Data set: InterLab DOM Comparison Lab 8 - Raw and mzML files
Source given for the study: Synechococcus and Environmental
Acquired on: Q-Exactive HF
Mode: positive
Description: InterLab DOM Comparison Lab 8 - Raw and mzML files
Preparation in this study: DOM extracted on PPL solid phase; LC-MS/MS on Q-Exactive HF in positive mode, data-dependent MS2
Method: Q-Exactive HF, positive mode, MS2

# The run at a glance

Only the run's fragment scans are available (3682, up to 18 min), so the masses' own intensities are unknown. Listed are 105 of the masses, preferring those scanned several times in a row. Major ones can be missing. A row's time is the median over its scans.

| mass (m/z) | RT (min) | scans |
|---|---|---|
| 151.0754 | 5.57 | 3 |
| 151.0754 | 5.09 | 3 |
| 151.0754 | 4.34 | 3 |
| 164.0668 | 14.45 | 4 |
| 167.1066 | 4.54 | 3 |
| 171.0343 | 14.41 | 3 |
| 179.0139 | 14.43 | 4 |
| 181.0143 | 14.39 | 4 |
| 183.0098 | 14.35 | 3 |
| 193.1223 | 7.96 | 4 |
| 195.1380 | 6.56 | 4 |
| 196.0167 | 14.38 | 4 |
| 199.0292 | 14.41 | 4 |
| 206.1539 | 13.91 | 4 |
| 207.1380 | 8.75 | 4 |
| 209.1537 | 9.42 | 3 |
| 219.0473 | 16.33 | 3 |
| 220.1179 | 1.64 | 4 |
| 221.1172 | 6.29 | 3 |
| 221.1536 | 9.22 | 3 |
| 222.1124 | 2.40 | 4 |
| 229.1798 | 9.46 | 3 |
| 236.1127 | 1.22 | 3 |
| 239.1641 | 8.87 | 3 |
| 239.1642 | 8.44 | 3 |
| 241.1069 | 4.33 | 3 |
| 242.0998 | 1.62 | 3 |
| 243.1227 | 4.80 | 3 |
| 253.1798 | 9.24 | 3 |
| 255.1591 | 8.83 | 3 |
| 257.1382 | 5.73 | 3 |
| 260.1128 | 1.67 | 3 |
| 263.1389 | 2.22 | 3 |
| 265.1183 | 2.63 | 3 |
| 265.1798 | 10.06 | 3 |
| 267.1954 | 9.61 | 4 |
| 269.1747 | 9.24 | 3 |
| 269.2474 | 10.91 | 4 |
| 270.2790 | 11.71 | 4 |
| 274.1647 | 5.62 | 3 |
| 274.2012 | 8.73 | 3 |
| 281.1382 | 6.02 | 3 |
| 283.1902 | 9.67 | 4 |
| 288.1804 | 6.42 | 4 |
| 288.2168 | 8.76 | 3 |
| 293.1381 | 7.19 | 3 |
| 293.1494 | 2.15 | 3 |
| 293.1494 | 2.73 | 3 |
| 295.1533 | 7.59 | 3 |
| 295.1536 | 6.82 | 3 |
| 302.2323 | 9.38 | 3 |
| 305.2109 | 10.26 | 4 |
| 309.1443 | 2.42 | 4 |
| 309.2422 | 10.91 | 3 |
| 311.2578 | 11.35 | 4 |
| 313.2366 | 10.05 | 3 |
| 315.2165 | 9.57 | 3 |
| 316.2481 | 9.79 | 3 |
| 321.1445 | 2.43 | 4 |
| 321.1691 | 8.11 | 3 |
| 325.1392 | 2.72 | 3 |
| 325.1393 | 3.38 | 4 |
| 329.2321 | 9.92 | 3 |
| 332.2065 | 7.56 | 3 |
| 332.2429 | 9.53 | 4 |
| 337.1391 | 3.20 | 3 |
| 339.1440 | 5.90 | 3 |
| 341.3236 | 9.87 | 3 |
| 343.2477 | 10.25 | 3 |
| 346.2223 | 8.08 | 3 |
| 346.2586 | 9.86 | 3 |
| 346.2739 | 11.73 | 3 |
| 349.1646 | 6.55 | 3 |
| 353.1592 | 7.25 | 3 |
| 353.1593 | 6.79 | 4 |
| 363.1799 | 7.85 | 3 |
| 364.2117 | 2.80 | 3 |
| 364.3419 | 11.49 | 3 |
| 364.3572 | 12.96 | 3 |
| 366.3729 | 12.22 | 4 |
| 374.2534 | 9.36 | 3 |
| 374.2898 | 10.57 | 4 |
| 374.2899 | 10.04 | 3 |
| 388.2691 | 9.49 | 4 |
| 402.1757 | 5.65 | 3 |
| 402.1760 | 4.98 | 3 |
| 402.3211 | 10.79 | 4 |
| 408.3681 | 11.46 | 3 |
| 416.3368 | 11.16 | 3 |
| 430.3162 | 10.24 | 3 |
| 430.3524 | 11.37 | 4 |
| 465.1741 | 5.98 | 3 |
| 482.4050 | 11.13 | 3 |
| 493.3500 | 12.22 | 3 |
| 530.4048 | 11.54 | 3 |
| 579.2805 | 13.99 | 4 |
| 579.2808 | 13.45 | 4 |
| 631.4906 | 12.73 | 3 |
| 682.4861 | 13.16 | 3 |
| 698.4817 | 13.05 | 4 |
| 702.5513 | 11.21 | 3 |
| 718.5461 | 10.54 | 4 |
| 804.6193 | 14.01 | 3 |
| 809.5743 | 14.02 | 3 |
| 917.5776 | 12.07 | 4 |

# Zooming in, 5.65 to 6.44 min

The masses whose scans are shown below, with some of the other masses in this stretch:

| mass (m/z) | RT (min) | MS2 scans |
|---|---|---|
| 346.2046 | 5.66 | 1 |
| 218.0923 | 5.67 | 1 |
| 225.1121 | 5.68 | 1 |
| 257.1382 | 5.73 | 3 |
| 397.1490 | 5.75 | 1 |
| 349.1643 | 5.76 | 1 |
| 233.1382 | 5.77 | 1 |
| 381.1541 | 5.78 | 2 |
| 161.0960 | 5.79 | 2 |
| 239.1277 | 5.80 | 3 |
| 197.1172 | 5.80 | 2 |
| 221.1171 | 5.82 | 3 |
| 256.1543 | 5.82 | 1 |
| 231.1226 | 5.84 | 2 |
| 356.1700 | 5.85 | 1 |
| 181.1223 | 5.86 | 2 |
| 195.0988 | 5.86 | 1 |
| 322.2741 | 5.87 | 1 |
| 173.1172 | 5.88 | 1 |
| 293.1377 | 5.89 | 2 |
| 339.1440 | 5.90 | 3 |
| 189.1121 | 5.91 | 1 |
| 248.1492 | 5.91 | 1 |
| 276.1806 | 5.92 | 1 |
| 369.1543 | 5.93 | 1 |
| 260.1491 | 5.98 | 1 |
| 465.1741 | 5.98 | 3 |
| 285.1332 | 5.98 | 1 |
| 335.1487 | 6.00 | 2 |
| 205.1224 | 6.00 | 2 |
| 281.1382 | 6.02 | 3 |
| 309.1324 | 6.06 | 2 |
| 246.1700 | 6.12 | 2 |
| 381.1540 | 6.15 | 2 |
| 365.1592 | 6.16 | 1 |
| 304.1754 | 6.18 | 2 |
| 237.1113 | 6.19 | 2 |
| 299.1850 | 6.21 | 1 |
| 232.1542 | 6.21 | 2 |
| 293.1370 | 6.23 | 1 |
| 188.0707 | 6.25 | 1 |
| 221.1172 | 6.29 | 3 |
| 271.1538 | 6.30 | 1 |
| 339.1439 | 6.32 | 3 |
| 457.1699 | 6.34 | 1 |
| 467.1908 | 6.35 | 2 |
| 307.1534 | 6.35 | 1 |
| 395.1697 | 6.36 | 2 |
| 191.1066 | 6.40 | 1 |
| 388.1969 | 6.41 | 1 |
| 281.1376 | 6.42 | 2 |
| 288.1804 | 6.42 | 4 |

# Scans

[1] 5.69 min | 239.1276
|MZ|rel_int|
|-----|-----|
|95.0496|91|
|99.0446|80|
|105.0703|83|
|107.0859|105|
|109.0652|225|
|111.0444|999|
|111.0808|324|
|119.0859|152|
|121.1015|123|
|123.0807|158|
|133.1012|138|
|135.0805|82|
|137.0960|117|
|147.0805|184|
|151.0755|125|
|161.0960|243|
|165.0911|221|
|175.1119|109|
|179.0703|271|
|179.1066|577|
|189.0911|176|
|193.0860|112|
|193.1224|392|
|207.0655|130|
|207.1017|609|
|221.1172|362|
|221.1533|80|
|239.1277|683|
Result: The ion is C13H19O4+. Confidence 1.00.
Annotated peaks: 95.0496: C6H7O+; 99.0446: C5H7O2+; 105.0703: C8H9+; 107.0859: C8H11+; 109.0652: C7H9O+; 111.0444: C6H7O2+; 111.0808: C7H11O+; 119.0859: C9H11+; 121.1015: C9H13+; 123.0807: C8H11O+; 133.1012: C10H13+; 135.0805: C9H11O+; 137.0960: C9H13O+; 147.0805: C10H11O+; 151.0755: C9H11O2+; 161.0960: C11H13O+; 165.0911: C10H13O2+; 175.1119: C12H15O+; 179.0703: C10H11O3+; 179.1066: C11H15O2+; 189.0911: C12H13O2+; 193.0860: C11H13O3+; 193.1224: C12H17O2+; 207.1017: C12H15O3+; 221.1172: C13H17O3+; 239.1277: C13H19O4+ precursor

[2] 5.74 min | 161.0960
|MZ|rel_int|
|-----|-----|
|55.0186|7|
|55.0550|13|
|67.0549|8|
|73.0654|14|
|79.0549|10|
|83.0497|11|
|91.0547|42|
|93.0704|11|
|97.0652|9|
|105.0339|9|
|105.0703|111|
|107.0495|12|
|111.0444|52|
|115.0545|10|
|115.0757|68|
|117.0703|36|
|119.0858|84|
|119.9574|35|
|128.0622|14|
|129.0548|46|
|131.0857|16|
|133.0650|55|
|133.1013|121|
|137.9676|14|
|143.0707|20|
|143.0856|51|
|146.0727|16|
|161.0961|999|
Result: The ion is C11H13O+. Confidence 1.00.
Annotated peaks: 55.0186: C3H3O+; 55.0550: C4H7+; 67.0549: C5H7+; 73.0654: C4H9O+; 79.0549: C6H7+; 83.0497: C5H7O+; 91.0547: C7H7+; 93.0704: C7H9+; 97.0652: C6H9O+; 105.0339: C7H5O+; 105.0703: C8H9+; 107.0495: C7H7O+; 115.0545: C9H7+; 117.0703: C9H9+; 119.0858: C9H11+; 128.0622: C10H8+•; 131.0857: C10H11+; 133.0650: C9H9O+; 133.1013: C10H13+; 143.0856: C11H11+; 146.0727: C10H10O+•; 161.0961: C11H13O+ precursor

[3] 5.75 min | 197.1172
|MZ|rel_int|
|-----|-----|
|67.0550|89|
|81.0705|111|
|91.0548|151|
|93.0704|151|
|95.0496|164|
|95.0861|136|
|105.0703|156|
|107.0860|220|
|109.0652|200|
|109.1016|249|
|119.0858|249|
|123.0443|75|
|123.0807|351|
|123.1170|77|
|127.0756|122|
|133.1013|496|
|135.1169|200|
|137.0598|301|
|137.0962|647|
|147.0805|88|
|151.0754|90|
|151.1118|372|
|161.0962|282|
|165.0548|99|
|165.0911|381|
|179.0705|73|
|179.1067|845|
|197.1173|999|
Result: The ion is C11H17O3+. Confidence 1.00.
Annotated peaks: 67.0550: C5H7+; 81.0705: C6H9+; 91.0548: C7H7+; 93.0704: C7H9+; 95.0496: C6H7O+; 95.0861: C7H11+; 105.0703: C8H9+; 107.0860: C8H11+; 109.0652: C7H9O+; 109.1016: C8H13+; 119.0858: C9H11+; 123.0443: C7H7O2+; 123.0807: C8H11O+; 123.1170: C9H15+; 127.0756: C7H11O2+; 133.1013: C10H13+; 135.1169: C10H15+; 137.0598: C8H9O2+; 137.0962: C9H13O+; 147.0805: C10H11O+; 151.0754: C9H11O2+; 151.1118: C10H15O+; 161.0962: C11H13O+; 165.0911: C10H13O2+; 179.1067: C11H15O2+; 197.1173: C11H17O3+ precursor

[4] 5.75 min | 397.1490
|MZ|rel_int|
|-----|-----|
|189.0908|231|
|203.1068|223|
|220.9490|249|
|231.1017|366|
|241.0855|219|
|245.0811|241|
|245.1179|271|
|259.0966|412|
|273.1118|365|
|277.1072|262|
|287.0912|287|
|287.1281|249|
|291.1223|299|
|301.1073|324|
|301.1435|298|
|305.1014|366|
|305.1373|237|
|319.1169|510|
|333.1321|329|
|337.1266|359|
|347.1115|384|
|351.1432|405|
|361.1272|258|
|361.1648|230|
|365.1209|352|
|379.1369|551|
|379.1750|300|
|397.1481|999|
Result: Ion C19H25O9+, likely [M+H]+ of C19H24O9; structure open. Confidence 0.97.
Annotated peaks: 189.0908: C12H13O2+; 203.1068: C13H15O2+; 231.1017: C14H15O3+; 245.0811: C14H13O4+; 245.1179: C15H17O3+; 259.0966: C15H15O4+; 273.1118: C16H17O4+; 277.1072: C15H17O5+; 287.0912: C16H15O5+; 287.1281: C17H19O4+; 301.1073: C17H17O5+; 301.1435: C18H21O4+; 397.1481: C19H25O9+ precursor

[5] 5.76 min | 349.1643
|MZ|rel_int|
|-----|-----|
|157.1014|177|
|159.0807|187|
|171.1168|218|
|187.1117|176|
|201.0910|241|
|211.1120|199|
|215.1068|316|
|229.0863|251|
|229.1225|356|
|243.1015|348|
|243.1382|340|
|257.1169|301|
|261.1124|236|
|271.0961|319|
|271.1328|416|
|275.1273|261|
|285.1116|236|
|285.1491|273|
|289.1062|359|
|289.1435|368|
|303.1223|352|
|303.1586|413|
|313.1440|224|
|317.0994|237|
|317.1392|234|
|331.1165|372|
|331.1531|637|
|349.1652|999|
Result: Ion C19H25O6+, likely [M+H]+ of C19H24O6; structure open. Confidence 0.71.
Annotated peaks: 157.1014: C12H13+; 159.0807: C11H11O+; 171.1168: C13H15+; 187.1117: C13H15O+; 201.0910: C13H13O2+; 211.1120: C15H15O+; 215.1068: C14H15O2+; 229.0863: C14H13O3+; 229.1225: C15H17O2+; 243.1015: C15H15O3+; 243.1382: C16H19O2+; 257.1169: C16H17O3+; 261.1124: C15H17O4+; 271.0961: C16H15O4+; 271.1328: C17H19O3+; 285.1491: C18H21O3+; 289.1435: C17H21O4+; 313.1440: C19H21O4+; 317.1392: C18H21O5+; 349.1652: C19H25O6+ precursor

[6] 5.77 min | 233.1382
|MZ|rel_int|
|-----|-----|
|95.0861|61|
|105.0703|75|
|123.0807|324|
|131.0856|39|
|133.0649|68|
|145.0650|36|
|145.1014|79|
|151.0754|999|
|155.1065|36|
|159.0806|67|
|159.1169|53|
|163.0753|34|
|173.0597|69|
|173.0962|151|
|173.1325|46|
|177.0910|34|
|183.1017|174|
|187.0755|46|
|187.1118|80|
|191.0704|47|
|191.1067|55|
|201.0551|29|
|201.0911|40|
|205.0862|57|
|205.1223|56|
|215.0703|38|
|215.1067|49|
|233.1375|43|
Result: Ion C11H21O5+, likely [M+H]+ of C11H20O5; structure open. Confidence 0.90.
Annotated peaks: 95.0861: C7H11+; 105.0703: C8H9+; 123.0807: C8H11O+; 133.0649: C9H9O+; 151.0754: C9H11O2+; 183.1017: C10H15O3+; 233.1375: C11H21O5+ precursor

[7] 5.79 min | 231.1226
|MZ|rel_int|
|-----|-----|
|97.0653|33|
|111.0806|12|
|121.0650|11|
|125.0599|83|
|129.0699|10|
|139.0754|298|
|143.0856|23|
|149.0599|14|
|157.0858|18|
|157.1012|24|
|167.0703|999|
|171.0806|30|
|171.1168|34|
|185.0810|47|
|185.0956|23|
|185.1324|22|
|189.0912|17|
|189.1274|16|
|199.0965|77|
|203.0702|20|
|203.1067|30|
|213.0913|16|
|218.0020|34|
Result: Ion C11H19O5+, likely [M+H]+ of C11H18O5; structure open. Confidence 0.96.
Annotated peaks: 125.0599: C7H9O2+; 139.0754: C8H11O2+; 167.0703: C9H11O3+; 185.0810: C9H13O4+; 199.0965: C10H15O4+

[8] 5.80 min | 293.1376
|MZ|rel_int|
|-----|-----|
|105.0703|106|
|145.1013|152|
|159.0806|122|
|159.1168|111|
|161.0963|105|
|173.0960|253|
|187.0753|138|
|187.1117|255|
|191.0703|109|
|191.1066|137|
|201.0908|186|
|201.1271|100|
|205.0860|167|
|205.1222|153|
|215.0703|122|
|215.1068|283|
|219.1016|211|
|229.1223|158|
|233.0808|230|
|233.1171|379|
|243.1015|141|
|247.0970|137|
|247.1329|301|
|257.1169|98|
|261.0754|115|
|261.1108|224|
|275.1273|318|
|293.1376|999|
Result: The ion is C16H21O5+. Confidence 0.99.
Annotated peaks: 105.0703: C8H9+; 145.1013: C11H13+; 159.0806: C11H11O+; 159.1168: C12H15+; 161.0963: C11H13O+; 173.0960: C12H13O+; 187.0753: C12H11O2+; 187.1117: C13H15O+; 191.0703: C11H11O3+; 191.1066: C12H15O2+; 201.0908: C13H13O2+; 201.1271: C14H17O+; 205.0860: C12H13O3+; 205.1222: C13H17O2+; 215.0703: C13H11O3+; 215.1068: C14H15O2+; 219.1016: C13H15O3+; 229.1223: C15H17O2+; 233.0808: C13H13O4+; 233.1171: C14H17O3+; 243.1015: C15H15O3+; 247.0970: C14H15O4+; 247.1329: C15H19O3+; 257.1169: C16H17O3+; 293.1376: C16H21O5+ precursor

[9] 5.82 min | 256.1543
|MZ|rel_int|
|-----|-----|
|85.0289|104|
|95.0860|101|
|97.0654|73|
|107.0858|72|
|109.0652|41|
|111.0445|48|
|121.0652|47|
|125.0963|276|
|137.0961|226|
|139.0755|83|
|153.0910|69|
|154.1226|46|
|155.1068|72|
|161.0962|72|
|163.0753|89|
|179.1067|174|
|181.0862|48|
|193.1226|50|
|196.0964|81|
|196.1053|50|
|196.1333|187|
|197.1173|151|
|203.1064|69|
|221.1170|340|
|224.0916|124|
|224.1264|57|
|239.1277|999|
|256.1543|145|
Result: The ion is C13H22NO4+. Confidence 1.00.
Annotated peaks: 85.0289: C4H5O2+; 95.0860: C7H11+; 97.0654: C6H9O+; 107.0858: C8H11+; 109.0652: C7H9O+; 111.0445: C6H7O2+; 121.0652: C8H9O+; 125.0963: C8H13O+; 137.0961: C9H13O+; 139.0755: C8H11O2+; 153.0910: C9H13O2+; 154.1226: C9H16NO+; 155.1068: C9H15O2+; 161.0962: C11H13O+; 163.0753: C10H11O2+; 179.1067: C11H15O2+; 181.0862: C10H13O3+; 193.1226: C12H17O2+; 196.0964: C10H14NO3+; 196.1333: C11H18NO2+; 197.1173: C11H17O3+; 203.1064: C13H15O2+; 221.1170: C13H17O3+; 239.1277: C13H19O4+; 256.1543: C13H22NO4+ precursor

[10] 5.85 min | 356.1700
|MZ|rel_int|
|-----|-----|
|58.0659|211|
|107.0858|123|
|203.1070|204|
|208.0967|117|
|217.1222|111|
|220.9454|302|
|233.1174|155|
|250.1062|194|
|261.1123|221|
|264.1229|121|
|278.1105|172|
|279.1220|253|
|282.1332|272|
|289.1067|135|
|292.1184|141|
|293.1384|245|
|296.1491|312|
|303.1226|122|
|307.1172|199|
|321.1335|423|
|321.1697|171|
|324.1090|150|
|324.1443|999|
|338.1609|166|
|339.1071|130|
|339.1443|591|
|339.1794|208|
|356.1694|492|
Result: The ion is C17H26NO7+. Confidence 1.00.
Annotated peaks: 107.0858: C8H11+; 203.1070: C13H15O2+; 208.0967: C11H14NO3+; 217.1222: C14H17O2+; 233.1174: C14H17O3+; 261.1123: C15H17O4+; 264.1229: C14H18NO4+; 289.1067: C16H17O5+; 292.1184: C15H18NO5+; 293.1384: C16H21O5+; 296.1491: C15H22NO5+; 303.1226: C17H19O5+; 321.1335: C17H21O6+; 324.1443: C16H22NO6+; 338.1609: C17H24NO6+; 339.1443: C17H23O7+; 356.1694: C17H26NO7+ precursor

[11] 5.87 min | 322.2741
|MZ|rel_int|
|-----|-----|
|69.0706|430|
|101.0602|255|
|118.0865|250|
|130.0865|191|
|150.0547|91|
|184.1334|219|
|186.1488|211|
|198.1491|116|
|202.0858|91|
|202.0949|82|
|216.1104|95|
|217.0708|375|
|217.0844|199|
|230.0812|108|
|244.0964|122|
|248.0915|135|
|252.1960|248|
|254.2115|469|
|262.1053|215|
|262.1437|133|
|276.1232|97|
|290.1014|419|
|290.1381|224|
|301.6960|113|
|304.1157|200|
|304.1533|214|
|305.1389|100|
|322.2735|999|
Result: Best ion formula, uncertain: C20H36NO2+.

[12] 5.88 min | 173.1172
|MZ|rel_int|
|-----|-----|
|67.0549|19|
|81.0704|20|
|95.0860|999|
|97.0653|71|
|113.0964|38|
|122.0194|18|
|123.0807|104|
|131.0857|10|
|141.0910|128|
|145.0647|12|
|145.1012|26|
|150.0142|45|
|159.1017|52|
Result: The ion is C9H17O3+. Confidence 1.00.
Annotated peaks: 95.0860: C7H11+; 97.0653: C6H9O+; 123.0807: C8H11O+; 141.0910: C8H13O2+; 159.1017: C8H15O3+

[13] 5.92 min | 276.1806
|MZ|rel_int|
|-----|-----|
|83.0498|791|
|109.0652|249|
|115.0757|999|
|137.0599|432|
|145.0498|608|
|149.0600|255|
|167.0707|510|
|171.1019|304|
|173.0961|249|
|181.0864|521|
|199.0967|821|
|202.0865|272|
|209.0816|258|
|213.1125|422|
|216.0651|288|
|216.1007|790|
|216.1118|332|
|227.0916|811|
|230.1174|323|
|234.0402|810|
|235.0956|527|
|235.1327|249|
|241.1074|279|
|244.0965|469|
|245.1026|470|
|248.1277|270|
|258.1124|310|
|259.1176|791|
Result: Best ion formula, uncertain: C13H26NO5+.

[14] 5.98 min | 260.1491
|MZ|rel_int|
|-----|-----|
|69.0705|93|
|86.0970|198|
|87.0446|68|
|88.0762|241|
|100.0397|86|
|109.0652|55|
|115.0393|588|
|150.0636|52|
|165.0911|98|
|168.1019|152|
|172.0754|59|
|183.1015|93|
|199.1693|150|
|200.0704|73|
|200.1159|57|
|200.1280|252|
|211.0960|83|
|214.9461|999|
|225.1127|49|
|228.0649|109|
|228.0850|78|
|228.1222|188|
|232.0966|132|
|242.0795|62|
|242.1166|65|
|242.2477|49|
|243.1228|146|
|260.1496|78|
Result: Best ion formula, uncertain: C12H22NO5+.

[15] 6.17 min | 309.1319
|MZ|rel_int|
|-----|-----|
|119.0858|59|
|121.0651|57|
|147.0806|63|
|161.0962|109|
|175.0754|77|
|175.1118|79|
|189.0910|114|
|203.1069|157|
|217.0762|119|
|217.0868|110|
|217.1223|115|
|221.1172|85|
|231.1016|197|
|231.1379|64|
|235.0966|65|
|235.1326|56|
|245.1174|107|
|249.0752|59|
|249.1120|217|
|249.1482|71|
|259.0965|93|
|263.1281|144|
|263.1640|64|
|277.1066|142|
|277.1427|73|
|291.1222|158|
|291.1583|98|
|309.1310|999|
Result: Neutral losses: H2O to 291.1222, CH4O to 277.1066, CH2O2 to 263.1281, C2H4O2 to 249.1120. Small ions: 121.0651 C8H9O+, 119.0858 C9H11+. Formula candidates: C11H22ClN4O4+, score 0.10.

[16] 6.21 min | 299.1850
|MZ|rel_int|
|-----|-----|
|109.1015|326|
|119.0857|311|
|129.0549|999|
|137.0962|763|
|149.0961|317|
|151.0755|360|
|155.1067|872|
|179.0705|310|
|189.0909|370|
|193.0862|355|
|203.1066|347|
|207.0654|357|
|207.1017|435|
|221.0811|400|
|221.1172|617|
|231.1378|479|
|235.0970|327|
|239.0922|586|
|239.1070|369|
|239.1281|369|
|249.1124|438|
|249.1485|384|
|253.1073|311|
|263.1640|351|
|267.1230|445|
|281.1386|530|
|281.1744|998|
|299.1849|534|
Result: Best ion formula, uncertain: C16H27O5+. Confidence 0.89.
Annotated peaks: 109.1015: C8H13+; 119.0857: C9H11+; 129.0549: C6H9O3+; 137.0962: C9H13O+; 149.0961: C10H13O+; 151.0755: C9H11O2+; 155.1067: C9H15O2+; 203.1066: C13H15O2+; 221.1172: C13H17O3+; 231.1378: C15H19O2+; 239.1281: C13H19O4+; 249.1485: C15H21O3+; 263.1640: C16H23O3+; 281.1744: C16H25O4+; 299.1849: C16H27O5+ precursor

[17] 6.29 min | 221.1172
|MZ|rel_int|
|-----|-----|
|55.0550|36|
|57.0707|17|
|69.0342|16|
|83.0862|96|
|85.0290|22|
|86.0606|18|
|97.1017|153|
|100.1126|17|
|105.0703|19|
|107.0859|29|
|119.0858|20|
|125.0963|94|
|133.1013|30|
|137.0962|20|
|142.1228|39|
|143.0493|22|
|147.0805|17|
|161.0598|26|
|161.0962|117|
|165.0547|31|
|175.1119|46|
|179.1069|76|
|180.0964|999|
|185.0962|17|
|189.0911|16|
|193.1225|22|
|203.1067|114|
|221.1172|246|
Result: The ion is C13H17O3+. Much of the strong signal is not assigned to this ion.

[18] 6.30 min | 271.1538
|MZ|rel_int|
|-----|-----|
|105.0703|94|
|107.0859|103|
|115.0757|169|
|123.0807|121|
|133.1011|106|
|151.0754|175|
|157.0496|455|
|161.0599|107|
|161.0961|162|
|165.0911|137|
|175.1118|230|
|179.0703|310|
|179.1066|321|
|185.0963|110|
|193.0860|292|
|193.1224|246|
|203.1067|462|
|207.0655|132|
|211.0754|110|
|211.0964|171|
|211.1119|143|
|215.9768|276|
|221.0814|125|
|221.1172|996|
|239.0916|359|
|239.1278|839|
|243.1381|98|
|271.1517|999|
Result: Neutral losses: CH4O to 239.1278. Formula candidates: C14H23O5+, score 0.69. The first would be C14H22O5 as [M+H]+. Assuming C14H23O5+: fragments: 239.1278 C13H19O4+, 221.1172 C13H17O3+, 211.0964 C11H15O4+, 203.1067 C13H15O2+, 193.1224 C12H17O2+, 193.0860 C11H13O3+, 185.0963 C13H13O+, 179.1066 C11H15O2+, 175.1118 C12H15O+, 165.0911 C10H13O2+, 161.0961 C11H13O+, 157.0496 C7H9O4+, 151.0754 C9H11O2+, 133.1011 C10H13+, 123.0807 C8H11O+, 115.0757 C6H11O2+, 107.0859 C8H11+, 105.0703 C8H9+.

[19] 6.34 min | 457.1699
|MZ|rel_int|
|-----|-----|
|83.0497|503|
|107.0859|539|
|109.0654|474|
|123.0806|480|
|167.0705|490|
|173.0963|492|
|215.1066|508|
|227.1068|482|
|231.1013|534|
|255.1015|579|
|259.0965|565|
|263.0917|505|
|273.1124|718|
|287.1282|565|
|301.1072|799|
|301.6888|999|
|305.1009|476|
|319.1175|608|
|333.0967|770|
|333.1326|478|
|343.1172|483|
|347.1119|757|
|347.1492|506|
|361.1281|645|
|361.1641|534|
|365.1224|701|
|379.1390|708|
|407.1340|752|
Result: Best ion formula, uncertain: C21H29O11+. Confidence 0.56.
Annotated peaks: 83.0497: C5H7O+; 107.0859: C8H11+; 109.0654: C7H9O+; 123.0806: C8H11O+; 167.0705: C9H11O3+; 173.0963: C12H13O+; 215.1066: C14H15O2+; 227.1068: C15H15O2+; 231.1013: C14H15O3+; 259.0965: C15H15O4+; 263.0917: C14H15O5+; 273.1124: C16H17O4+; 287.1282: C17H19O4+; 319.1175: C17H19O6+; 343.1172: C19H19O6+; 347.1492: C19H23O6+; 361.1281: C19H21O7+; 379.1390: C19H23O8+; 407.1340: C20H23O9+

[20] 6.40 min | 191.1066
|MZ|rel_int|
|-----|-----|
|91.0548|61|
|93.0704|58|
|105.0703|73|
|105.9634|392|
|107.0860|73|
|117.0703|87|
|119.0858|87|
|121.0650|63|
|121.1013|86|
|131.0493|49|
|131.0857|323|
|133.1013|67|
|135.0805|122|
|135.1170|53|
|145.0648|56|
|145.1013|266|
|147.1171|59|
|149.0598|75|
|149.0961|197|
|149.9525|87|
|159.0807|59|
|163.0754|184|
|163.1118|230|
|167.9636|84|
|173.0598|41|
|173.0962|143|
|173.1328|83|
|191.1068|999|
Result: The ion is C12H15O2+. Confidence 1.00.
Annotated peaks: 91.0548: C7H7+; 93.0704: C7H9+; 105.0703: C8H9+; 107.0860: C8H11+; 117.0703: C9H9+; 119.0858: C9H11+; 121.0650: C8H9O+; 121.1013: C9H13+; 131.0493: C9H7O+; 131.0857: C10H11+; 133.1013: C10H13+; 135.0805: C9H11O+; 135.1170: C10H15+; 145.0648: C10H9O+; 145.1013: C11H13+; 147.1171: C11H15+; 149.0598: C9H9O2+; 149.0961: C10H13O+; 159.0807: C11H11O+; 163.0754: C10H11O2+; 163.1118: C11H15O+; 173.0962: C12H13O+; 191.1068: C12H15O2+ precursor

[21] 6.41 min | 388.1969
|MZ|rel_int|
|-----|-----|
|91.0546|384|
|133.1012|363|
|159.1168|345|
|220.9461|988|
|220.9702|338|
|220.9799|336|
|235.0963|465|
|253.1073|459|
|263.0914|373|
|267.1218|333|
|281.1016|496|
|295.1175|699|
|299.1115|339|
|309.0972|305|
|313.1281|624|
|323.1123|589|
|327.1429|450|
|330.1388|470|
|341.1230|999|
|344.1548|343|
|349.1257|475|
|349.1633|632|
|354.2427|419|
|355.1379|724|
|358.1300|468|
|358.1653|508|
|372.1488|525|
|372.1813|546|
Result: Small ions: 159.1168 C12H15+, 133.1012 C10H13+, 91.0546 C7H7+. Often a marker: 91.0546 (benzyl or tropylium); isomers are possible.

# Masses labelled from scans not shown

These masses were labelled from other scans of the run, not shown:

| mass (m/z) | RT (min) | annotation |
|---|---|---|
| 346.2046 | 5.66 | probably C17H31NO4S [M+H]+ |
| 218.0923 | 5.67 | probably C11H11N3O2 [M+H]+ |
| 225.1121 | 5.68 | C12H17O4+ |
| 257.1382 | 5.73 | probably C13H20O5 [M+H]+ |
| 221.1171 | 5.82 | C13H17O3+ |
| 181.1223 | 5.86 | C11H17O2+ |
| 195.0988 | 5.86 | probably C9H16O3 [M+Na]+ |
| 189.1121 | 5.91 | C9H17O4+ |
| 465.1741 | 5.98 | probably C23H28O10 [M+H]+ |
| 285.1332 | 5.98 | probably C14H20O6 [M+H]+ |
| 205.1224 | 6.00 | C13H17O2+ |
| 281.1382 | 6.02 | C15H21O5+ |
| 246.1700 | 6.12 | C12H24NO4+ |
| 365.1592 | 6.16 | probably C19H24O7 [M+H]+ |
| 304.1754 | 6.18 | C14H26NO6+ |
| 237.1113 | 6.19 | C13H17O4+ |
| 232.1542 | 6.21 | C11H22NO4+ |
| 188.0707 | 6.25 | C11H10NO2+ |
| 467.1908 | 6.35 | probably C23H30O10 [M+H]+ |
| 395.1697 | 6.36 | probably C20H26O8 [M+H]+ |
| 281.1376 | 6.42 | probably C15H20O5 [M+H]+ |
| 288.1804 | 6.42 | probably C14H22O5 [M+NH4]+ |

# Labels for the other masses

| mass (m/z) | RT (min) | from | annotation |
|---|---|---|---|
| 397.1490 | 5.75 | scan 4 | probably C19H24O9 [M+H]+ |
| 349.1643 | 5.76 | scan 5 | probably C19H24O6 [M+H]+ |
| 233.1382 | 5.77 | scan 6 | probably C11H20O5 [M+H]+ |
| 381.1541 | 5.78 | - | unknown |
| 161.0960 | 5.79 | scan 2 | C11H13O+ |
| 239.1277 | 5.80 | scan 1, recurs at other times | C13H19O4+ (perhaps background, or a peak's tail) |
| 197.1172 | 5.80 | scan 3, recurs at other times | C11H17O3+ (perhaps background, or a peak's tail) |
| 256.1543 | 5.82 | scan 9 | C13H22NO4+ |
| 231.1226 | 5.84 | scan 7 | probably C11H18O5 [M+H]+ |
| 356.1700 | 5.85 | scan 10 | C17H26NO7+ |
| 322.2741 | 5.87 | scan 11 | tentatively C20H36NO2+ |
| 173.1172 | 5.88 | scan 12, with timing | probably [M+H]+ of the molecule that gives 195.0988 (C9H16O3) |
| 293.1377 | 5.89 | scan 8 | C16H21O5+ |
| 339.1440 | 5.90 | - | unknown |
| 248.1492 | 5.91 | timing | probably [M+NH4]+ of the molecule that gives 231.1226 (C11H18O5) |
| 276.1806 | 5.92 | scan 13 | tentatively C13H26NO5+ |
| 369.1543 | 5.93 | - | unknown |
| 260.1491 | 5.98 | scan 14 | tentatively C12H22NO5+ |
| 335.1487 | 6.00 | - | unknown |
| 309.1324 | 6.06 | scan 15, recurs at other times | unknown (perhaps background, or a peak's tail) |
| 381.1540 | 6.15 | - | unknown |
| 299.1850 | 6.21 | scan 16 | tentatively C16H27O5+ |
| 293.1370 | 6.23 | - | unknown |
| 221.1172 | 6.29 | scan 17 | probably C13H17O3+ (the spectrum may be mixed) |
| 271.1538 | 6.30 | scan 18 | unknown |
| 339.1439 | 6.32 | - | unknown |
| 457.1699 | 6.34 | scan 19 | tentatively C21H29O11+ |
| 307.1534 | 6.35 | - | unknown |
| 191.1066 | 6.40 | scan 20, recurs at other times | C12H15O2+ (perhaps background, or a peak's tail) |
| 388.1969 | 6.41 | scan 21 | unknown |

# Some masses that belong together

- At 5.84 min, 2 masses probably come from one molecule, C11H18O5: 231.1226 [M+H]+ and 248.1492 [M+NH4]+.
- At 5.86 min, 2 masses probably come from one molecule, C9H16O3: 195.0988 [M+Na]+ and 173.1172 [M+H]+.